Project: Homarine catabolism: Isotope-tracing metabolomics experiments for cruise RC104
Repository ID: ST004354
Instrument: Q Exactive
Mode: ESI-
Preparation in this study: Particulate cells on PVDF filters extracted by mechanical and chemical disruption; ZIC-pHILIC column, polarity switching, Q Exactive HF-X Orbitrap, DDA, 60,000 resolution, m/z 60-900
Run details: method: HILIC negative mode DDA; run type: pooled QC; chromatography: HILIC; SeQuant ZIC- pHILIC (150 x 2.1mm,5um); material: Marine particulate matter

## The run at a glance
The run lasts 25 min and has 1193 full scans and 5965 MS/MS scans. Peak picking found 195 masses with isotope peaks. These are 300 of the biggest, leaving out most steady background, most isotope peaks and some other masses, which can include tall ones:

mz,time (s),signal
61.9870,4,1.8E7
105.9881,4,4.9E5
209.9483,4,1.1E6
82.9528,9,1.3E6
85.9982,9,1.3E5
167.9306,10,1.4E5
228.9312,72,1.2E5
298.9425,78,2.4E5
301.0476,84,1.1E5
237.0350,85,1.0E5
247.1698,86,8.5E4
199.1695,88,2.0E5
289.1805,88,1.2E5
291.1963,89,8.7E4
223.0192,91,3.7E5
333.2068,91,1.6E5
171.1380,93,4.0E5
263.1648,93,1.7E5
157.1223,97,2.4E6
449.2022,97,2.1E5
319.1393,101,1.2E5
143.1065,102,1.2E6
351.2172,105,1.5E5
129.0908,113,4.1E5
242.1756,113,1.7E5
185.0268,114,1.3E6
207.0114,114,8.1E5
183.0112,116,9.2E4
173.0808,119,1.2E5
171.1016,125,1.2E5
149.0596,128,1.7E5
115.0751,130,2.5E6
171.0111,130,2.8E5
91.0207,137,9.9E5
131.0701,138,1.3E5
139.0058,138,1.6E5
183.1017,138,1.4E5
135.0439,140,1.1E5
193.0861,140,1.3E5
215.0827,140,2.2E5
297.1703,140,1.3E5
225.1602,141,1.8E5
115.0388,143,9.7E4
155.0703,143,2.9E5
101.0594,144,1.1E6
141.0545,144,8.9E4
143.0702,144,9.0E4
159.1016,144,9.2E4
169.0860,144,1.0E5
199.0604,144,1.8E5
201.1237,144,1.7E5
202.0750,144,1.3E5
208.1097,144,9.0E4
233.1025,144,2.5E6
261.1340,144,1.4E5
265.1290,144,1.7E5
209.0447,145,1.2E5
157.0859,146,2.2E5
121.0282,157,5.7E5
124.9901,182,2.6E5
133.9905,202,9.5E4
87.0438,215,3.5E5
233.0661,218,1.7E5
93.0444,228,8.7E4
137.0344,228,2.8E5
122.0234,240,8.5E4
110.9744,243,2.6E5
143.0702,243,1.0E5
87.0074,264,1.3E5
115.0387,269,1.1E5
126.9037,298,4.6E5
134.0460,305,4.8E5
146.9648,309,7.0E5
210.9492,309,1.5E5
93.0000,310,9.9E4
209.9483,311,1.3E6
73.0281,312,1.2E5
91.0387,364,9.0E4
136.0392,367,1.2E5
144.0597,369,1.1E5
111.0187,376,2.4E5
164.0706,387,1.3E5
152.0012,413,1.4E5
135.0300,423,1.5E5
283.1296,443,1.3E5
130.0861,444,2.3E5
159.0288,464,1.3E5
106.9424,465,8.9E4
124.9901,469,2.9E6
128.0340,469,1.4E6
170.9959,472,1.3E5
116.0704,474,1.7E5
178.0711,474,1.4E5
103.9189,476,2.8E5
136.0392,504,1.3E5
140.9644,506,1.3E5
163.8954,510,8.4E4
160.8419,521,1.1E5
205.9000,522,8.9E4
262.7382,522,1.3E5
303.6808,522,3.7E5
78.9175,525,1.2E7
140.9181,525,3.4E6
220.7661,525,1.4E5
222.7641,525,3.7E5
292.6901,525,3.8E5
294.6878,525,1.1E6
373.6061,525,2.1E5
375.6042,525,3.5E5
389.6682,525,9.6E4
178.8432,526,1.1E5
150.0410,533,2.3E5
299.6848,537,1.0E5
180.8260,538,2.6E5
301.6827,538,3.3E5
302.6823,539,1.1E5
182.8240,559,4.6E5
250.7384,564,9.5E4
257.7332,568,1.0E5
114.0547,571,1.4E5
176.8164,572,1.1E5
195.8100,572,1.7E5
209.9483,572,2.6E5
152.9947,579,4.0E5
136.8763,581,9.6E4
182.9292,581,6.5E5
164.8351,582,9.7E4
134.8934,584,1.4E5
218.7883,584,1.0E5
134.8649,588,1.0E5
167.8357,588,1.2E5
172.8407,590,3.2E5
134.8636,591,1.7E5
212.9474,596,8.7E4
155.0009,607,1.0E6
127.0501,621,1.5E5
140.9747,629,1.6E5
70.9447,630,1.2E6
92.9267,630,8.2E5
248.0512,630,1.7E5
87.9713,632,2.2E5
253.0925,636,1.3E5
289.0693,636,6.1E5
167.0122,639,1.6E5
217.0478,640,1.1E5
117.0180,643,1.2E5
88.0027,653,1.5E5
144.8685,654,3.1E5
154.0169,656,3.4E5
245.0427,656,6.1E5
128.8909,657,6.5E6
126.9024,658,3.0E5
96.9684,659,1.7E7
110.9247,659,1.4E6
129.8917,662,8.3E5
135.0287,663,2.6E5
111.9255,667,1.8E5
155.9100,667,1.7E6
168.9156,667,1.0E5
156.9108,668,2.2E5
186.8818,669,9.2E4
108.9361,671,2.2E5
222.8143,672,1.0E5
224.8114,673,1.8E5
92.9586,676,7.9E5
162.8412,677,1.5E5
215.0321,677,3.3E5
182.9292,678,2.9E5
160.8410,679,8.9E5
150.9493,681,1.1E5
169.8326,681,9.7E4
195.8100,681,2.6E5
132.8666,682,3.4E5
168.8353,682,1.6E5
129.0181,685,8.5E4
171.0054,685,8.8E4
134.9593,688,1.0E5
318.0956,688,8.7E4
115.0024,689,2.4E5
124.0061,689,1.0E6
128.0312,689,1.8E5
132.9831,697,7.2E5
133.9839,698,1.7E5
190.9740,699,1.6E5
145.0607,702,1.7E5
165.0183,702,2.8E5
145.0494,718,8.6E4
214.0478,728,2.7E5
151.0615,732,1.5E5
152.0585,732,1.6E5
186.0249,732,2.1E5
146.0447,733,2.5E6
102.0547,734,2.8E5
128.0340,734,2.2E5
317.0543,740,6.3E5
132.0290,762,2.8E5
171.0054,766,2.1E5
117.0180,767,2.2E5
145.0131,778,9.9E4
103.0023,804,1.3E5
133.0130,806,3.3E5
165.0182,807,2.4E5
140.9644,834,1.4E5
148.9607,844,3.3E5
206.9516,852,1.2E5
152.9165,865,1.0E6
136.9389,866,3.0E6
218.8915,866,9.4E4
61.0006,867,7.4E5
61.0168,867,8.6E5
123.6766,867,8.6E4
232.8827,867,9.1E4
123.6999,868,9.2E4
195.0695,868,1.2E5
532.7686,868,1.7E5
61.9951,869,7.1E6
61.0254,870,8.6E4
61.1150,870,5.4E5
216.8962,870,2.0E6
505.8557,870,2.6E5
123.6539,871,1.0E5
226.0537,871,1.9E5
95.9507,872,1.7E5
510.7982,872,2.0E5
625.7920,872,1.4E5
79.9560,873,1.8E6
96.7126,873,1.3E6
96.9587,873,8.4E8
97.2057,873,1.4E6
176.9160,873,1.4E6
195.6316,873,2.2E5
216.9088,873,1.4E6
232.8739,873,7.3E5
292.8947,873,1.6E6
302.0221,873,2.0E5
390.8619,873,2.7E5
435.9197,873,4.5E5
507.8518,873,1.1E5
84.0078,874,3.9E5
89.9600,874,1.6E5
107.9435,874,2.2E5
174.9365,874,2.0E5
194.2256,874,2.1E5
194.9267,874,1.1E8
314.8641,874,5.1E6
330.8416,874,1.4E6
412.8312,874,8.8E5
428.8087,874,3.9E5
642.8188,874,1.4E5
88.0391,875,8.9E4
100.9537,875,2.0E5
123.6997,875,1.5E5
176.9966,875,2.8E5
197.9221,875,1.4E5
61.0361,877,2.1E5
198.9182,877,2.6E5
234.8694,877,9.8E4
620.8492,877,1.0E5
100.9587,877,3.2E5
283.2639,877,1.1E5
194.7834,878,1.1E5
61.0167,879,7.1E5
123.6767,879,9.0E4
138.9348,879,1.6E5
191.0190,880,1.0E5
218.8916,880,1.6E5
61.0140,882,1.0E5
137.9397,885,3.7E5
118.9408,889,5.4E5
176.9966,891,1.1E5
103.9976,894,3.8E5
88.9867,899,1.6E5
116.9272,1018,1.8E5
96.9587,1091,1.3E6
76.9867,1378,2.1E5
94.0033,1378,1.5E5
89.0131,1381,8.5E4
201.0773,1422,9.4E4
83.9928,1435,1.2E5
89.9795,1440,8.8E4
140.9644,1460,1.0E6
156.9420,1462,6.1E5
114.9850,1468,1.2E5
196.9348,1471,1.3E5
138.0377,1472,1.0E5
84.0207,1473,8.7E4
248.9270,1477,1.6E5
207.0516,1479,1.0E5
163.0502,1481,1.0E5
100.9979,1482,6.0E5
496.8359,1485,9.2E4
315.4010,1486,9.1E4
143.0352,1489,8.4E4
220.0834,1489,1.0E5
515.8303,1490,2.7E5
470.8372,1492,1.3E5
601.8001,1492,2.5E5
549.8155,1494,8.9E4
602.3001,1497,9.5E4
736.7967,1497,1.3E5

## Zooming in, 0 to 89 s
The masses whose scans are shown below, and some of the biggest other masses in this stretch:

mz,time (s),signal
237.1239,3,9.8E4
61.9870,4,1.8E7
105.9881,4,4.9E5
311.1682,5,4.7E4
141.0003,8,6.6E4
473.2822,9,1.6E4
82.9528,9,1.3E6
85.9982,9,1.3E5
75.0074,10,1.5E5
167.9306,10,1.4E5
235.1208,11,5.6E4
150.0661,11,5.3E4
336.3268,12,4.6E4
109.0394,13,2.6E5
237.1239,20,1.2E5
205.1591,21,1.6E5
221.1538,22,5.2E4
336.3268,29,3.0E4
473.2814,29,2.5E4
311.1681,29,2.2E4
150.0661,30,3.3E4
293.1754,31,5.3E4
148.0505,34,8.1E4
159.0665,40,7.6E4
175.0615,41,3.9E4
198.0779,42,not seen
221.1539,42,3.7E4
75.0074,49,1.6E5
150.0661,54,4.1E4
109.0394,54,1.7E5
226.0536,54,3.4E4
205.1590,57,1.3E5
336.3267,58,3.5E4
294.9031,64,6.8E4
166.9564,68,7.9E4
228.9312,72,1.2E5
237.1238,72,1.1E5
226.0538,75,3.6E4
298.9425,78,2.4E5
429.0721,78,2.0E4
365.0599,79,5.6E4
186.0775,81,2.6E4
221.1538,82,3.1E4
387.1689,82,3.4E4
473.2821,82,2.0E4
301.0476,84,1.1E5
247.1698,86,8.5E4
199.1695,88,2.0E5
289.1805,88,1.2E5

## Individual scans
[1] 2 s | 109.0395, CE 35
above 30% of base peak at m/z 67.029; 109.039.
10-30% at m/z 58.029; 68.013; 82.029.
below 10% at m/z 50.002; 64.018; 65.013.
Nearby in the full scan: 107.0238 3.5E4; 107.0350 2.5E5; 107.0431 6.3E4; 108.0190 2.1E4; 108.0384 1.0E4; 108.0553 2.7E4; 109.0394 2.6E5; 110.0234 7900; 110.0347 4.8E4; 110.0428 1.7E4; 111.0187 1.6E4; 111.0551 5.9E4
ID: Precursor loses HCN to 82.029, C2H2O to 67.029.

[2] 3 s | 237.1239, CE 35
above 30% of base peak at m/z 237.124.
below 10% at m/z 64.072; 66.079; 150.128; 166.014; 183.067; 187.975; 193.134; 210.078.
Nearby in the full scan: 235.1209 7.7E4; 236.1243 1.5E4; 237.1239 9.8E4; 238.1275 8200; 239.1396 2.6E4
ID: Best ion formula, uncertain: C12H17N2O3-.

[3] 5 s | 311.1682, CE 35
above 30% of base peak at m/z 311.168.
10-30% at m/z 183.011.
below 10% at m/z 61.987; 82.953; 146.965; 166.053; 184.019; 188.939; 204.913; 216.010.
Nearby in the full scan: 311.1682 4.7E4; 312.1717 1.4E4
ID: Best ion formula, uncertain: C17H27O3S-.

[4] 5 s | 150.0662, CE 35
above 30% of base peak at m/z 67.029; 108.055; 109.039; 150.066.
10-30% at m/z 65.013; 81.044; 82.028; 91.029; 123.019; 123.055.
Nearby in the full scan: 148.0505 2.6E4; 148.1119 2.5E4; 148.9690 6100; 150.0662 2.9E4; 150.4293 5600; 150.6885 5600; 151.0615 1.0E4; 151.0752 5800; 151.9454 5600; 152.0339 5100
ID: Precursor loses HCN to 123.055, C2H2O to 108.055.

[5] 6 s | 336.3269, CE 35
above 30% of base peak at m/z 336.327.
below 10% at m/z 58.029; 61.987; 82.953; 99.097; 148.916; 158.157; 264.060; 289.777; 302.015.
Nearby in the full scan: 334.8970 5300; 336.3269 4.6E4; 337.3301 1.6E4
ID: Best ion formula, uncertain: C22H42NO-. This scan alone may not settle the call.

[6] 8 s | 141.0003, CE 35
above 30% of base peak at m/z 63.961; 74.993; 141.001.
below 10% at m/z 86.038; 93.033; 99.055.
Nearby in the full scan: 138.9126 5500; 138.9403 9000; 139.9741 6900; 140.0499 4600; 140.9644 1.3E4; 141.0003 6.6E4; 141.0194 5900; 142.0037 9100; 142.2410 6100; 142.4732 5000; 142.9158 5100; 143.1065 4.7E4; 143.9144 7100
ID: Likely inorganic or metal-containing ion. This scan alone may not settle the call. Estimated probability 0.78.

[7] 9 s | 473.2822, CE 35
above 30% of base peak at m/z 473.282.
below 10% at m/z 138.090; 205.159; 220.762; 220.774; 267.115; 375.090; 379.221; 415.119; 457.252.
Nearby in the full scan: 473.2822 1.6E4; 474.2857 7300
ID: Best ion formula, uncertain: C28H42O4P-. This scan alone may not settle the call.

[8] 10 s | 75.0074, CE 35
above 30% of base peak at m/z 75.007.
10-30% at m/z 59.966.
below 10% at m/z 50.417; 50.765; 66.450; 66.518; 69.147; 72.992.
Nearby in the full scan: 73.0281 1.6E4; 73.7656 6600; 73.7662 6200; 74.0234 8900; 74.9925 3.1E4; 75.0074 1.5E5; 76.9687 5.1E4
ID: Likely inorganic or metal-containing ion. This scan alone may not settle the call. Estimated probability 0.78.

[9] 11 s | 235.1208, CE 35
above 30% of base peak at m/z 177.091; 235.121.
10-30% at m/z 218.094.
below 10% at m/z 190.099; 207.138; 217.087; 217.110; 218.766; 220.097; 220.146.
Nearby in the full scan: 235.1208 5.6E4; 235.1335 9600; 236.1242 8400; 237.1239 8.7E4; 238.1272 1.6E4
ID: Precursor loses NH3 to 218.094, H2O to 217.110.

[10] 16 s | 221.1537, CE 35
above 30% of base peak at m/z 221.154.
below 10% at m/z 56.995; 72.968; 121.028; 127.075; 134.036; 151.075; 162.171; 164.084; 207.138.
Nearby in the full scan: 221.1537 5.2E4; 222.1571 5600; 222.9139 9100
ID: Best ion formula, uncertain: C14H21O2-. This scan alone may not settle the call.

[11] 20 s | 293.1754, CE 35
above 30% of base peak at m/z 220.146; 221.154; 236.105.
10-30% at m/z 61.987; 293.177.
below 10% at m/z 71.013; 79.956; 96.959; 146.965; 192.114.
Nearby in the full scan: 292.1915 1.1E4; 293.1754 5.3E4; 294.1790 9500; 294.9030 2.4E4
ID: Ion formula C17H25O4-; adduct and structure open. This scan alone may not settle the call.

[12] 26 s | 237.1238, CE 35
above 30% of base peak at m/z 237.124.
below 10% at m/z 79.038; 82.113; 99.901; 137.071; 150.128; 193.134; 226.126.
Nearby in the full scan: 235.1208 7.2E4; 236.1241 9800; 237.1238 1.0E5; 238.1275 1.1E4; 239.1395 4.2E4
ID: Best ion formula, uncertain: C12H17N2O3-. This scan alone may not settle the call.

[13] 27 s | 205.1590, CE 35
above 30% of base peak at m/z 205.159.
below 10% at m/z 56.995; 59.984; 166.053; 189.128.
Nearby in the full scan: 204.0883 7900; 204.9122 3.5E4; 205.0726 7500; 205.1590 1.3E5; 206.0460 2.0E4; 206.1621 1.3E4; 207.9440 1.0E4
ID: Best ion formula, uncertain: C14H21O-. Possibly formed in the source.

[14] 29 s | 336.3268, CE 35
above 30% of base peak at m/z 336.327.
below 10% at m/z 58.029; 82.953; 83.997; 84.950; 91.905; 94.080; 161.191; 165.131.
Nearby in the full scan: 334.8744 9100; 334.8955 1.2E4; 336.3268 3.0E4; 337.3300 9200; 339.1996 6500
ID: Best ion formula, uncertain: C22H42NO-. This scan alone may not settle the call.

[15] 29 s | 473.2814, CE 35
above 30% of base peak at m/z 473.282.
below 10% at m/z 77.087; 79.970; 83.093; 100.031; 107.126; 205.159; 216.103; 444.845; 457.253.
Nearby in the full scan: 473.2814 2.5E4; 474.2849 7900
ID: Best ion formula, uncertain: C28H42O4P-. This scan alone may not settle the call.

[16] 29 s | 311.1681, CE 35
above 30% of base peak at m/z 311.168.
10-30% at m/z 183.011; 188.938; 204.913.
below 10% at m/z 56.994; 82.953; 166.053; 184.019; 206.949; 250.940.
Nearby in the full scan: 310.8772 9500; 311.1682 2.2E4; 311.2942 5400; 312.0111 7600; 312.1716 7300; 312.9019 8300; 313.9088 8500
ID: Ion C17H27O3S-, likely [M-H]- of C17H28O3S; structure open.

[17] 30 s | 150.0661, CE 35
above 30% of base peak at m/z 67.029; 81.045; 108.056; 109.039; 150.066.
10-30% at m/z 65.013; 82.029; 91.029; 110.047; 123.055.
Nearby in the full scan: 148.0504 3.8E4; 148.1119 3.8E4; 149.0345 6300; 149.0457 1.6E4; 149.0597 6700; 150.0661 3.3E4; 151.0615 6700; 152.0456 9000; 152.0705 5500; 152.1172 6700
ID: Precursor loses HCN to 123.055, C2H2O to 108.056.

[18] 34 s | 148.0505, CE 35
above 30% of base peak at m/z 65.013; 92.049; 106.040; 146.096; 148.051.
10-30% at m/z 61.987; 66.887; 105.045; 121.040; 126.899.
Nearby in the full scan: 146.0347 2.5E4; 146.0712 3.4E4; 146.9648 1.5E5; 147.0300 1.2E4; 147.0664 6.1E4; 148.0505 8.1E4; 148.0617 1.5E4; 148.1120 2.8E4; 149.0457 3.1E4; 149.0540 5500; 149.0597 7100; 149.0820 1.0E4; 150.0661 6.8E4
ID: Precursor loses HCN to 121.040, C2H2O to 106.040, HNCO to 105.045.

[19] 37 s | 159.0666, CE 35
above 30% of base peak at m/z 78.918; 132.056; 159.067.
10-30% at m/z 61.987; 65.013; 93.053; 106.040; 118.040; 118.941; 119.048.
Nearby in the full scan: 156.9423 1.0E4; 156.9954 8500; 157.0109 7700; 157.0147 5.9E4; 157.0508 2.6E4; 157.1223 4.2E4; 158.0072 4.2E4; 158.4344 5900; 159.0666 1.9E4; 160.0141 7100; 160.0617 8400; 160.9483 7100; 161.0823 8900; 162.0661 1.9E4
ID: Precursor loses HCN to 132.056.

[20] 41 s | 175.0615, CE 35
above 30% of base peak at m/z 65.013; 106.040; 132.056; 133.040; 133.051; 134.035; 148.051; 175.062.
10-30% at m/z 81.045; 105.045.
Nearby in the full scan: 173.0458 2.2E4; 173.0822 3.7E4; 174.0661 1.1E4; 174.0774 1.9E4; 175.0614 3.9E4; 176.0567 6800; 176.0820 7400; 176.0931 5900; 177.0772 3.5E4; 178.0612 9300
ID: Best ion formula, uncertain: C7H11O5-. This scan alone may not settle the call. Much of the strong signal is not assigned to this ion.

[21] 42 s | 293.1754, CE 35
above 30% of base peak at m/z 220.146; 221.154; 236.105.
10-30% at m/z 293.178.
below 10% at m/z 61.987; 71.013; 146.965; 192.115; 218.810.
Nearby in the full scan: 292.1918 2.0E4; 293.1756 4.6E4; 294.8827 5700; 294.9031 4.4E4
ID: Ion formula C17H25O4-; adduct and structure open. This scan alone may not settle the call.

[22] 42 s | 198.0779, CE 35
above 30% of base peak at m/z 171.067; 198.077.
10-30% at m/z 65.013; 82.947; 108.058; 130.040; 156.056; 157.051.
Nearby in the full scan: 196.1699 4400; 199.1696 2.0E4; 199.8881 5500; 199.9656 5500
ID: Precursor loses HCN to 171.067. By mass alone: 171.067 C8H11O4-, 157.051 C7H9O4-.

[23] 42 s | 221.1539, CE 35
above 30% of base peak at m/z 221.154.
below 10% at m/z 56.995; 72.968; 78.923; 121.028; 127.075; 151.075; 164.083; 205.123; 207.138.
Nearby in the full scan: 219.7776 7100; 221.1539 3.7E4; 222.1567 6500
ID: Ion formula C14H21O2-; adduct and structure open. This scan alone may not settle the call.

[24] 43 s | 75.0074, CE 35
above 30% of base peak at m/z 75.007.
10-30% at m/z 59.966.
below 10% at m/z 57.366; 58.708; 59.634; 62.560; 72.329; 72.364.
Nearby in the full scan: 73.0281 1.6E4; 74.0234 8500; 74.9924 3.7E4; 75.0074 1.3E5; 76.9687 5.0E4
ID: Likely inorganic or metal-containing ion. This scan alone may not settle the call. Estimated probability 0.78.

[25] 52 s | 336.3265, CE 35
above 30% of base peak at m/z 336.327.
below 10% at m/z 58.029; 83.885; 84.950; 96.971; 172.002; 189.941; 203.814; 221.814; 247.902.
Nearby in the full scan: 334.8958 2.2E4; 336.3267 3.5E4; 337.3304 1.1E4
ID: Best ion formula, uncertain: C22H42NO-. This scan alone may not settle the call.

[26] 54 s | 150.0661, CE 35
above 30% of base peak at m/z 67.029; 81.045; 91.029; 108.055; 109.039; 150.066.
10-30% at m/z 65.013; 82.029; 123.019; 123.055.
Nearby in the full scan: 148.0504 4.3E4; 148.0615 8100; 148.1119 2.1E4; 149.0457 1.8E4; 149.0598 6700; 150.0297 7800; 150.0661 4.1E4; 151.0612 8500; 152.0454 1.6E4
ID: Precursor loses HCN to 123.055, C2H2O to 108.055.

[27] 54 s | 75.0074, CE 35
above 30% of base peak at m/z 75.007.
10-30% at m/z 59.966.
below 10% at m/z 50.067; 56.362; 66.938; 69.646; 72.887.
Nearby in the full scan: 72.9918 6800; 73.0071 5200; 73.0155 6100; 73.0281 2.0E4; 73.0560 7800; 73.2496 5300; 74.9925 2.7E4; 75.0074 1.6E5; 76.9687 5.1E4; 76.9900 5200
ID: Likely inorganic or metal-containing ion. Estimated probability 0.65.

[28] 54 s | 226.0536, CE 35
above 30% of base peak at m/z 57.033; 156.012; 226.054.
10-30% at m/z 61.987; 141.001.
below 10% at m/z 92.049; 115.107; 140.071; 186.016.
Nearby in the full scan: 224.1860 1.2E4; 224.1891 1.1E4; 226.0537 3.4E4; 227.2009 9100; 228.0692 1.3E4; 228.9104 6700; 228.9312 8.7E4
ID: Best ion formula, uncertain: C10H12NO3S-. The call may need more than this one scan.

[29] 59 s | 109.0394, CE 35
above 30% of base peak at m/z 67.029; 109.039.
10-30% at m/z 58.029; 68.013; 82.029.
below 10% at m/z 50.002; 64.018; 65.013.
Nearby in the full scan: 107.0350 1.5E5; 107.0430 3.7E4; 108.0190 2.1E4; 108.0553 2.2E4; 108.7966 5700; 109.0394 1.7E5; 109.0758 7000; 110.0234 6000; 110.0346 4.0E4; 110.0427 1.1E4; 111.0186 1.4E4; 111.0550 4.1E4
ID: Precursor loses HCN to 82.029, C2H2O to 67.029.

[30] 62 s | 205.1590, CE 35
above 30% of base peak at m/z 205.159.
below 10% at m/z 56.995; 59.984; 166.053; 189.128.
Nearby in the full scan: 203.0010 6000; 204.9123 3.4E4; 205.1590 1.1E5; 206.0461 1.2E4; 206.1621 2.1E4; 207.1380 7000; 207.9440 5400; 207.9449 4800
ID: Best ion formula, uncertain: C14H21O-. Possibly formed in the source.

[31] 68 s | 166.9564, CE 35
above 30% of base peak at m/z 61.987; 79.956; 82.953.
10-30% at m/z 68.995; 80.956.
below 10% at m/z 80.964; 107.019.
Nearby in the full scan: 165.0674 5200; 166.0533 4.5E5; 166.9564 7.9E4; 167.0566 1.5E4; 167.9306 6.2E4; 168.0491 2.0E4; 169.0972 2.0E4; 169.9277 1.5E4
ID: Likely inorganic or metal-containing ion. Estimated probability 0.80.

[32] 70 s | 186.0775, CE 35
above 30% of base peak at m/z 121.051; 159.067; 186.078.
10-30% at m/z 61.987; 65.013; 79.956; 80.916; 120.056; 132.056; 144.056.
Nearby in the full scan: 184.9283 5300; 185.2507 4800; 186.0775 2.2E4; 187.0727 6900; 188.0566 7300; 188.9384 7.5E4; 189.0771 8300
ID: Ion formula C9H8N5-; adduct and structure open. This scan alone may not settle the call.

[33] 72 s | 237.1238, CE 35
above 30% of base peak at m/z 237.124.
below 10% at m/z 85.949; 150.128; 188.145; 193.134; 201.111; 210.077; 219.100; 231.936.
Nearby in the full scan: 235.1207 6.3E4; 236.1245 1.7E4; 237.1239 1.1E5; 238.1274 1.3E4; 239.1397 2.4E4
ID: Best ion formula, uncertain: C12H17N2O3-.

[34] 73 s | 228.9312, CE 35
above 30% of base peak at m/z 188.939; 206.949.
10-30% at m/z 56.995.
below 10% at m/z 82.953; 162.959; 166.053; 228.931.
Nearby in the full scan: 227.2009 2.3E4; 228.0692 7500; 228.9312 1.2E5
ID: Likely inorganic or metal-containing ion. Estimated probability 0.80.

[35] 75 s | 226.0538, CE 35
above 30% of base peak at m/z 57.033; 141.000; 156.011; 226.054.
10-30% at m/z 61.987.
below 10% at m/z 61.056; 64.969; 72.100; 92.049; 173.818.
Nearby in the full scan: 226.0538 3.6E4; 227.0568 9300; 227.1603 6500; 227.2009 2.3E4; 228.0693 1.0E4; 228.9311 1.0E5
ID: Ion formula C10H12NO3S-; adduct and structure open.

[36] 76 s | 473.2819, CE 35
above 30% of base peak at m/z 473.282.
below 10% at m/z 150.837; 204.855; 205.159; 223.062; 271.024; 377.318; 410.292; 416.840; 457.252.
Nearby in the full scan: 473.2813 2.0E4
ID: Ion C28H42O4P-, likely [M-H]- of C28H43O4P; structure open. This scan alone may not settle the call. Estimated probability 0.92.
Annotated peaks:
  205.159 C14H21O-
  457.252 C27H38O4P- (CH4 lost)
  473.282 precursor
Possible structures for C28H43O4P [M-H]- (probability):
  bis(2,4-ditert-butylphenyl) hydrogen phosphate, CC(C)(C)c1ccc(OP(=O)(O)Oc2ccc(C(C)(C)C)cc2C(C)(C)C)c(C(C)(C)C)c1 (0.39)
  bis(3,5-ditert-butyl-4-hydroxyphenyl)phosphinic acid, CC(C)(C)c1cc(P(=O)(O)c2cc(C(C)(C)C)c(O)c(C(C)(C)C)c2)cc(C(C)(C)C)c1O (0.10)
  bis(3,5-ditert-butylphenyl) hydrogen phosphate, CC(C)(C)c1cc(OP(=O)(O)Oc2cc(C(C)(C)C)cc(C(C)(C)C)c2)cc(C(C)(C)C)c1 (0.04)
  something else (0.47)

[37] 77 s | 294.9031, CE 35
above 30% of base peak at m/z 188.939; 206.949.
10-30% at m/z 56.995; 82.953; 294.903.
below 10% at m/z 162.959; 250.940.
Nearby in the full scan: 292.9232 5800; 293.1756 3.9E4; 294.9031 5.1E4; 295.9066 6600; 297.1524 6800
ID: Likely inorganic or metal-containing ion. Estimated probability 0.80.

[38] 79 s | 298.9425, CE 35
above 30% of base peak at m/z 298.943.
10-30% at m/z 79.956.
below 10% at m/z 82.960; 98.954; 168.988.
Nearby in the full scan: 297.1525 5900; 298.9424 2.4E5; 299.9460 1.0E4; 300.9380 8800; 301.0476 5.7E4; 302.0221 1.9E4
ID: Likely inorganic or metal-containing ion. Estimated probability 0.80.

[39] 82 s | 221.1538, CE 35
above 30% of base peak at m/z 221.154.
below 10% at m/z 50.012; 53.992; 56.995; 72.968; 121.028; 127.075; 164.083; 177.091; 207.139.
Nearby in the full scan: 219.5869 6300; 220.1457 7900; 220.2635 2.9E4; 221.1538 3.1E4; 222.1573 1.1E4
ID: Best ion formula, uncertain: C14H21O2-. This scan alone may not settle the call.

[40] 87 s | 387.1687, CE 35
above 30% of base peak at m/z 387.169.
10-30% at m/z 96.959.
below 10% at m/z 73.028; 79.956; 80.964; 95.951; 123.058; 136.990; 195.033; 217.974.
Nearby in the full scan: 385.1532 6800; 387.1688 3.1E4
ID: Ion C15H31O9S-, likely [M-H]- of C15H32O9S; structure open.

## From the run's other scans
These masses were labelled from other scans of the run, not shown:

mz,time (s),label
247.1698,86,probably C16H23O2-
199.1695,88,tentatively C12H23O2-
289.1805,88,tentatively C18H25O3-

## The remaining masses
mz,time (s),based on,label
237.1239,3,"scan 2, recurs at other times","tentatively C12H17N2O3- (perhaps background, or a peak's tail)"
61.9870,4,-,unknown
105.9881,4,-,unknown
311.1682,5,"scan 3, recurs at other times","tentatively C17H27O3S- (perhaps background, or a peak's tail)"
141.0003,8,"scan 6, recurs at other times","probably an inorganic or metal-containing ion (perhaps background, or a peak's tail)"
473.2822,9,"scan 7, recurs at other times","tentatively C28H42O4P- (perhaps background, or a peak's tail)"
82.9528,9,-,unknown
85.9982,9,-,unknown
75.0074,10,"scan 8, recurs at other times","probably an inorganic or metal-containing ion (perhaps background, or a peak's tail)"
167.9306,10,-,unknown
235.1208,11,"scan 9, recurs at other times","unknown (perhaps background, or a peak's tail)"
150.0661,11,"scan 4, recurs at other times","unknown (perhaps background, or a peak's tail)"
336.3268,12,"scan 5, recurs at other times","tentatively C22H42NO- (perhaps background, or a peak's tail)"
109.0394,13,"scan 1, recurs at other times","unknown (perhaps background, or a peak's tail)"
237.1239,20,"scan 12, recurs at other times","tentatively C12H17N2O3- (perhaps background, or a peak's tail)"
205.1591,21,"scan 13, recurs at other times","tentatively C14H21O- (perhaps background, or a peak's tail)"
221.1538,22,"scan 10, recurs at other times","tentatively C14H21O2- (perhaps background, or a peak's tail)"
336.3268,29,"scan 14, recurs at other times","tentatively C22H42NO- (perhaps background, or a peak's tail)"
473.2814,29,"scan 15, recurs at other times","tentatively C28H42O4P- (perhaps background, or a peak's tail)"
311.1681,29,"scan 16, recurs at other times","probably C17H28O3S [M-H]- (perhaps background, or a peak's tail)"
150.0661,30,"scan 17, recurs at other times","unknown (perhaps background, or a peak's tail)"
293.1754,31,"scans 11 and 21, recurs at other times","probably C17H25O4- (perhaps background, or a peak's tail)"
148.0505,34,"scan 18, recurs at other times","unknown (perhaps background, or a peak's tail)"
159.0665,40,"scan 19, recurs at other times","unknown (perhaps background, or a peak's tail)"
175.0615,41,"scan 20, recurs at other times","tentatively C7H11O5- (the spectrum may be mixed) (perhaps background, or a peak's tail)"
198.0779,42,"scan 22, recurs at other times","unknown (perhaps background, or a peak's tail)"
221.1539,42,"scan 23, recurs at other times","probably C14H21O2- (perhaps background, or a peak's tail)"
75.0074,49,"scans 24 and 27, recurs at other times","probably an inorganic or metal-containing ion (perhaps background, or a peak's tail)"
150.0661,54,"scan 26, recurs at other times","unknown (perhaps background, or a peak's tail)"
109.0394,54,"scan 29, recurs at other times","unknown (perhaps background, or a peak's tail)"
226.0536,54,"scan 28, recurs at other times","tentatively C10H12NO3S- (perhaps background, or a peak's tail)"
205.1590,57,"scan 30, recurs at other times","tentatively C14H21O- (perhaps background, or a peak's tail)"
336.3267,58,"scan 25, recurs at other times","tentatively C22H42NO- (perhaps background, or a peak's tail)"
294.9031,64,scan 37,probably an inorganic or metal-containing ion
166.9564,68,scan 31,probably an inorganic or metal-containing ion
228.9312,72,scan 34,probably an inorganic or metal-containing ion
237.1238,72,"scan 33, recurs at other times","tentatively C12H17N2O3- (perhaps background, or a peak's tail)"
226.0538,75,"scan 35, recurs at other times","probably C10H12NO3S- (perhaps background, or a peak's tail)"
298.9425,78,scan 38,probably an inorganic or metal-containing ion
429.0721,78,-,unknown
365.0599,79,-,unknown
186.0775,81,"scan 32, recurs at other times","probably C9H8N5- (perhaps background, or a peak's tail)"
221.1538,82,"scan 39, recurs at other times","tentatively C14H21O2- (perhaps background, or a peak's tail)"
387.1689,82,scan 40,probably C15H32O9S [M-H]-
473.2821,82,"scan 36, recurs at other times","probably C28H43O4P [M-H]- (perhaps background, or a peak's tail)"
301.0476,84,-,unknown